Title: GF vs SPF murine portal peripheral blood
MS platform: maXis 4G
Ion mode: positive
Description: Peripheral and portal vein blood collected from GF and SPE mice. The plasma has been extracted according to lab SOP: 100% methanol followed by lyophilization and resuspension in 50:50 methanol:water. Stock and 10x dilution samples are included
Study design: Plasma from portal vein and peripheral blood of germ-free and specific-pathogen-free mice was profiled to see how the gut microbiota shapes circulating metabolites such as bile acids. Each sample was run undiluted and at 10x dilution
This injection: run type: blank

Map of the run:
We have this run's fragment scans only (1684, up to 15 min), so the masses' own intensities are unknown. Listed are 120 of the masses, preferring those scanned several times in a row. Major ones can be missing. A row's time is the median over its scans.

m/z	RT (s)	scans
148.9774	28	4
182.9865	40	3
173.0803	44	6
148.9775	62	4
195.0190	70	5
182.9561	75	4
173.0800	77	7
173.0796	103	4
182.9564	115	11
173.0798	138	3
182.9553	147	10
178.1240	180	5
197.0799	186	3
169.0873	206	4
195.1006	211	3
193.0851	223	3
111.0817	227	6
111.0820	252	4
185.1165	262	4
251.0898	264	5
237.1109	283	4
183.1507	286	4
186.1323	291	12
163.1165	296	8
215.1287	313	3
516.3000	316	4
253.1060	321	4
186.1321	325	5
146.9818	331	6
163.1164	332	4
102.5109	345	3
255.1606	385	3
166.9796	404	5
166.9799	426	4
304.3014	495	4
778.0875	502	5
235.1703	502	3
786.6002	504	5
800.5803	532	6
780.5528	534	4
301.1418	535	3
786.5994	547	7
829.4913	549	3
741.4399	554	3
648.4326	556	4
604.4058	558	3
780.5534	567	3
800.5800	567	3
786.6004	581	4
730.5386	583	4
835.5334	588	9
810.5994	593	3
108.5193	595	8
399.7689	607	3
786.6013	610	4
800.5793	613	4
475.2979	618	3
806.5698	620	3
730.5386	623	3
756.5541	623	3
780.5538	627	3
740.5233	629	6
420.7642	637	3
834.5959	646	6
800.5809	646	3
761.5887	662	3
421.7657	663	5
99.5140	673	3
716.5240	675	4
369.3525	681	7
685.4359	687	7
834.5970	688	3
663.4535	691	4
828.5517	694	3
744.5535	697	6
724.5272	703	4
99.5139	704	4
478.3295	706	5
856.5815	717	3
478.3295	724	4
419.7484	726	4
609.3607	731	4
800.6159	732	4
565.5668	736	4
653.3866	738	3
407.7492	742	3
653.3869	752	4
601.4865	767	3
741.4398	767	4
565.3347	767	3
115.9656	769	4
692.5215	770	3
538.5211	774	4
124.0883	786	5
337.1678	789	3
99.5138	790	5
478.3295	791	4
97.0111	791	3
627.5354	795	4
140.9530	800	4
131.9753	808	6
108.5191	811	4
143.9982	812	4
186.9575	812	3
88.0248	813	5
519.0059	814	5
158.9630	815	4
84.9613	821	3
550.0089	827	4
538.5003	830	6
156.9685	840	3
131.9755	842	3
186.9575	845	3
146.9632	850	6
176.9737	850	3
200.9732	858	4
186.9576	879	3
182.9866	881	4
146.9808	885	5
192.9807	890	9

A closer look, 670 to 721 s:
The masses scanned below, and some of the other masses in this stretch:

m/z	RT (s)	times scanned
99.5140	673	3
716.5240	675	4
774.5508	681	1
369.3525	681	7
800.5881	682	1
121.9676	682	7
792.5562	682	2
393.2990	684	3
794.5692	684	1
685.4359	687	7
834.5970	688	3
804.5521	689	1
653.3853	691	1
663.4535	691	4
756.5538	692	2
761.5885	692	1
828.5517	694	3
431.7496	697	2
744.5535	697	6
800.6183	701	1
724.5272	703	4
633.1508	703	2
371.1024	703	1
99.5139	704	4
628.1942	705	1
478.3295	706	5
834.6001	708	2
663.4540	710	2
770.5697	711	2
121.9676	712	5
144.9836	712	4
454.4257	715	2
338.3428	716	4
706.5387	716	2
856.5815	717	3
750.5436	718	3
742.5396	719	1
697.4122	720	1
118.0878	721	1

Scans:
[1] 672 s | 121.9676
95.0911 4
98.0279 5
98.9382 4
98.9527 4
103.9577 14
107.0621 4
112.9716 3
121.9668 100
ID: Likely inorganic or metal-containing ion. A better scan would help confirm this.

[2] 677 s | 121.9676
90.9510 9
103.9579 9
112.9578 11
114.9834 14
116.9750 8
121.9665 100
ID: Likely inorganic or metal-containing ion.

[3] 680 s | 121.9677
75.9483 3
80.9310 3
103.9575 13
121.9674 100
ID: Likely inorganic or metal-containing ion. A better scan would help confirm this.

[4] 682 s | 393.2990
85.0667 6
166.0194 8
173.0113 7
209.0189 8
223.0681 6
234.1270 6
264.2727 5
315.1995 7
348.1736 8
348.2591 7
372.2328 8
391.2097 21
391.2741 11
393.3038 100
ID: Ion formula probably C24H41O4+. A better scan would help confirm this.

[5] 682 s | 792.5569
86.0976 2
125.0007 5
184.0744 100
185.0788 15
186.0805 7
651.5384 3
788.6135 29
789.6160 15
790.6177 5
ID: Composition C45H79NO8P+; not identified further. Class: Glycerophospholipids.
Peak assignments: 125.0007 = C2H6O4P+; 184.0744 = C5H15NO4P+

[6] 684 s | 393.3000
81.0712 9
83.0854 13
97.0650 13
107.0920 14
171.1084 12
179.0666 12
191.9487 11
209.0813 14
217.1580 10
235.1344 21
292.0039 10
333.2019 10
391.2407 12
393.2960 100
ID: No annotation.

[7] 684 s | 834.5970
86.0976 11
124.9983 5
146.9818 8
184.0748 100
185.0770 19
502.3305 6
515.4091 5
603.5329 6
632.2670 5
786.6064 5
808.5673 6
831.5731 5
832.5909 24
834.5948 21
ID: Ion C48H85NO8P+, likely [M+H]+ of C48H84NO8P; structure open. Class: Glycerophospholipids.
Peak assignments: 86.0976 = C5H12N+; 184.0748 = C5H15NO4P+; 502.3305 = C26H49NO6P+

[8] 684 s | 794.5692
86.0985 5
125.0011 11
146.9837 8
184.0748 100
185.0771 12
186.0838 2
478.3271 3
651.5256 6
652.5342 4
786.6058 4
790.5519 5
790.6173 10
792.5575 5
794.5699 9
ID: Ion C45H81NO8P+, likely [M+H]+ of C45H80NO8P; structure open. Class: Glycerophospholipids.
Peak assignments: 125.0011 = C2H6O4P+; 184.0748 = C5H15NO4P+; 794.5699 = C45H81NO8P+ (precursor)

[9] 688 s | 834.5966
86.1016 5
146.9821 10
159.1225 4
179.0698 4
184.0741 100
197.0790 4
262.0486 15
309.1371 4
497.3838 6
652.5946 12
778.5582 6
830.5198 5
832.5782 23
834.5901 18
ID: Probably PC 40:6, C48H84NO8P, as [M+H]+. A better scan would help confirm this.
Peak assignments: 184.0741 = C5H15NO4P+; 262.0486 = C9H13NO6P+; 652.5946 = C40H78NO5+ loss of C8H7O3P

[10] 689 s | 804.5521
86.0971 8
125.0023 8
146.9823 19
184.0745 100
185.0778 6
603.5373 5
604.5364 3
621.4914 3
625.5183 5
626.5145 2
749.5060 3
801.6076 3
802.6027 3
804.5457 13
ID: Lipid PC 38:7 (C46H78NO8P, [M+H]+); chains and positions are not fixed.
Peak assignments: 86.0971 = C5H12N+; 184.0745 = C5H15NO4P+; 603.5373 = C39H71O4+

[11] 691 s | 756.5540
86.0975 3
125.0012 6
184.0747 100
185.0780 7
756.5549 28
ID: [M+H]+ of PC 34:3, C42H78NO8P (rule-based lipid annotation).
Peak assignments: 125.0012 = C2H6O4P+; 184.0747 = C5H15NO4P+; 756.5549 = C42H79NO8P+ (precursor)

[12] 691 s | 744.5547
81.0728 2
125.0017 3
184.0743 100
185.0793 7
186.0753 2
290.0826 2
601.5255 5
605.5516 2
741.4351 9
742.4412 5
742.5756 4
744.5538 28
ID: Composition C41H79NO8P+; not identified further. Class: Glycerophospholipids.
Peak assignments: 184.0743 = C5H15NO4P+; 601.5255 = C39H69O4+; 744.5538 = C41H79NO8P+ (precursor)

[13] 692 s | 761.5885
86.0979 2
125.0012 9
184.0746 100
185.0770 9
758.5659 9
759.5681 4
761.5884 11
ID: Probably PC 34:1, C42H82NO8P, as [M+H]+. The selected precursor is its M+1 isotope peak.

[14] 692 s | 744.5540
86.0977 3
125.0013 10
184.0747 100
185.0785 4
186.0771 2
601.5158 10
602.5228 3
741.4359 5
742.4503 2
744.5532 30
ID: Composition C41H79NO8P+; not identified further. Class: Glycerophospholipids.
Peak assignments: 125.0013 = C2H6O4P+; 184.0747 = C5H15NO4P+; 744.5532 = C41H79NO8P+ (precursor)

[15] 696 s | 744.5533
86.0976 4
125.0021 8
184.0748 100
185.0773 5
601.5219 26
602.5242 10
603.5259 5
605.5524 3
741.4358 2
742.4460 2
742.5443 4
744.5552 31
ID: Composition C41H79NO8P+; not identified further. Class: Glycerophospholipids.
Peak assignments: 184.0748 = C5H15NO4P+; 601.5219 = C39H69O4+; 744.5552 = C41H79NO8P+ (precursor)

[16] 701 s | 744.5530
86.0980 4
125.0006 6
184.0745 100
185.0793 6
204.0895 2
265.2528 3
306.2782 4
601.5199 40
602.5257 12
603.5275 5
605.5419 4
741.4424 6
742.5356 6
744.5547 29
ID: Composition C41H79NO8P+; not identified further. Class: Glycerophospholipids.
Peak assignments: 125.0006 = C2H6O4P+; 184.0745 = C5H15NO4P+; 744.5547 = C41H79NO8P+ (precursor)

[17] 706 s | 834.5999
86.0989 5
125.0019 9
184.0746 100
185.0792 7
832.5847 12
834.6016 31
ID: Level 3: PC 40:6 | C48H84NO8P | [M+H]+.
Peak assignments: 125.0019 = C2H6O4P+; 184.0746 = C5H15NO4P+; 834.6016 = C48H85NO8P+ (precursor)

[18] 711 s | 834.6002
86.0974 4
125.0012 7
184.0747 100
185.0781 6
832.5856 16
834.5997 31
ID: Level 3: PC 40:6 | C48H84NO8P | [M+H]+.
Peak assignments: 125.0012 = C2H6O4P+; 184.0747 = C5H15NO4P+; 834.5997 = C48H85NO8P+ (precursor)

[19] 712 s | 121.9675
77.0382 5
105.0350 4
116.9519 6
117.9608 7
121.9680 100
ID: Likely inorganic or metal-containing ion. A better scan would help confirm this.

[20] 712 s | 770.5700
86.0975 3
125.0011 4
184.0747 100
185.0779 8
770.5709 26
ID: Composition C43H81NO8P+; not identified further. Class: Glycerophospholipids.
Peak assignments: 125.0011 = C2H6O4P+; 184.0747 = C5H15NO4P+; 770.5709 = C43H81NO8P+ (precursor)

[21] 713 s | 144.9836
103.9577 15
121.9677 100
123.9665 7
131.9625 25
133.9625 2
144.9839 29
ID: Ion formula probably C5H2N2NaS+. This spectrum alone may not be enough to confirm it. Much of the strong signal is not assigned to this ion.

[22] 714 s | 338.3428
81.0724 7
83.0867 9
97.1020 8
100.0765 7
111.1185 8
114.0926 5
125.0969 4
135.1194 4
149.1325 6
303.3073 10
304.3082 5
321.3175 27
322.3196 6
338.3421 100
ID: Mass differences fit NH3 to 321.3175, H2O + NH3 to 303.3073. Ranked ion formulas (unconfirmed): C22H44NO+, score 0.85. The first would be C22H43NO as [M+H]+. If C22H44NO+: fragment formulas: 321.3175 C22H41O+, 303.3073 C22H39+, 125.0969 C8H13O+, 114.0926 C6H12NO+, 111.1185 C8H15+, 100.0765 C5H10NO+, 97.1020 C7H13+, 83.0867 C6H11+.

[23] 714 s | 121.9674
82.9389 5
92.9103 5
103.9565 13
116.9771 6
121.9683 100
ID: Likely inorganic or metal-containing ion.

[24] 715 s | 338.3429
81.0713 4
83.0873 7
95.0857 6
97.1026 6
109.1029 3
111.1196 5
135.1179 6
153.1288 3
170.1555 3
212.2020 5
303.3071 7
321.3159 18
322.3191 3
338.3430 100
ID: Composition C22H44NO+; not identified further.

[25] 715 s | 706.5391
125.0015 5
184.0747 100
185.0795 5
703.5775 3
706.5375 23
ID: Level 3: PC 30:0 | C38H76NO8P | [M+H]+.
Peak assignments: 125.0015 = C2H6O4P+; 184.0747 = C5H15NO4P+; 706.5375 = C38H77NO8P+ (precursor)

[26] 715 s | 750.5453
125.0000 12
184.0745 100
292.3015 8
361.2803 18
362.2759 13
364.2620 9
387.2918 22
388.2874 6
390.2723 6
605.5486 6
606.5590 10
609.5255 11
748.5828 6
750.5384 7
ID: Composition C43H77NO7P+; not identified further. Class: Glycerophospholipids.
Peak assignments: 125.0000 = C2H6O4P+; 184.0745 = C5H15NO4P+; 292.3015 = C20H38N+; 361.2803 = C26H35N+•; 387.2918 = C25H39O3+; 388.2874 = C24H38NO3+

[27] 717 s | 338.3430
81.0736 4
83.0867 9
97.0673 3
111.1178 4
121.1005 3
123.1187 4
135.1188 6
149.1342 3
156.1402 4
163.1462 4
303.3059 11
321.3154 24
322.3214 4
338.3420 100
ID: Not annotated.

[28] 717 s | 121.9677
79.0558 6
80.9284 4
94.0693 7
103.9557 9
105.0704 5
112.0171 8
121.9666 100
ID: Likely inorganic or metal-containing ion. A better scan would help confirm this.

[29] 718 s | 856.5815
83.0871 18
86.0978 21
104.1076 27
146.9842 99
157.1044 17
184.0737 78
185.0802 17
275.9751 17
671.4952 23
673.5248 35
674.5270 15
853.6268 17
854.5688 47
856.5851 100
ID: Ion formula probably C48H84NNaO8P+. A better scan would help confirm this.

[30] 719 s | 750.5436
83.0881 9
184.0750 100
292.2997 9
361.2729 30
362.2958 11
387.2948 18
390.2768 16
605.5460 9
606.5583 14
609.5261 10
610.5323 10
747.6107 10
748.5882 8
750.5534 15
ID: Ion formula probably C43H77NO7P+. Class: Glycerophospholipids.
Peak assignments: 184.0750 = C5H15NO4P+; 750.5534 = C43H77NO7P+ (precursor)

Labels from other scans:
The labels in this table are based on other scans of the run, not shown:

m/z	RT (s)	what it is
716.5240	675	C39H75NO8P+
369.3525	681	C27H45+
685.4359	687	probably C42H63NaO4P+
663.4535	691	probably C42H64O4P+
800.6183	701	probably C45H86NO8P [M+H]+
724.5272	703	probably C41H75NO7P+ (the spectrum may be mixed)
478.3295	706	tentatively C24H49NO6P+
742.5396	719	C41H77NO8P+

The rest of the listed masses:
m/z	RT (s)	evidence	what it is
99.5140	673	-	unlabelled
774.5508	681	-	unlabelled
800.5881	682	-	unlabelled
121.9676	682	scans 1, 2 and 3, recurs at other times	probably an inorganic or metal-containing ion (perhaps background, or a peak's tail)
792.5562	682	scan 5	C45H79NO8P+
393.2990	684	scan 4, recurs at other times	tentatively C24H41O4+ (perhaps background, or a peak's tail)
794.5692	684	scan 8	probably C45H80NO8P [M+H]+
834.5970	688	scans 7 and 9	likely PC 40:6, C48H84NO8P [M+H]+
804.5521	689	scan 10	PC 38:7, C46H78NO8P [M+H]+
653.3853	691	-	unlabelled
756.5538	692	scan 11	PC 34:3, C42H78NO8P [M+H]+
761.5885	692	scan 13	perhaps an isotope peak of C42H83NO8P+
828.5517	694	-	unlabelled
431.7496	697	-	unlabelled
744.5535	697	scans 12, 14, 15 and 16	C41H79NO8P+
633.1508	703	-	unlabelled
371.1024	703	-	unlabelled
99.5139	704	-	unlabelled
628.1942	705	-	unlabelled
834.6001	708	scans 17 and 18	PC 40:6, C48H84NO8P [M+H]+
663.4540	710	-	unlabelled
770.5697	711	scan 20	C43H81NO8P+
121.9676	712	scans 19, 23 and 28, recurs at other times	probably an inorganic or metal-containing ion (perhaps background, or a peak's tail)
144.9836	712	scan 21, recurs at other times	tentatively C5H2N2NaS+ (the spectrum may be mixed) (perhaps background, or a peak's tail)
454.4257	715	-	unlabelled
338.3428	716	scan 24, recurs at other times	probably C22H44NO+ (perhaps background, or a peak's tail)
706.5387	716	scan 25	PC 30:0, C38H76NO8P [M+H]+
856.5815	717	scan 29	tentatively C48H84NNaO8P+
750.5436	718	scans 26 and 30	C43H77NO7P+
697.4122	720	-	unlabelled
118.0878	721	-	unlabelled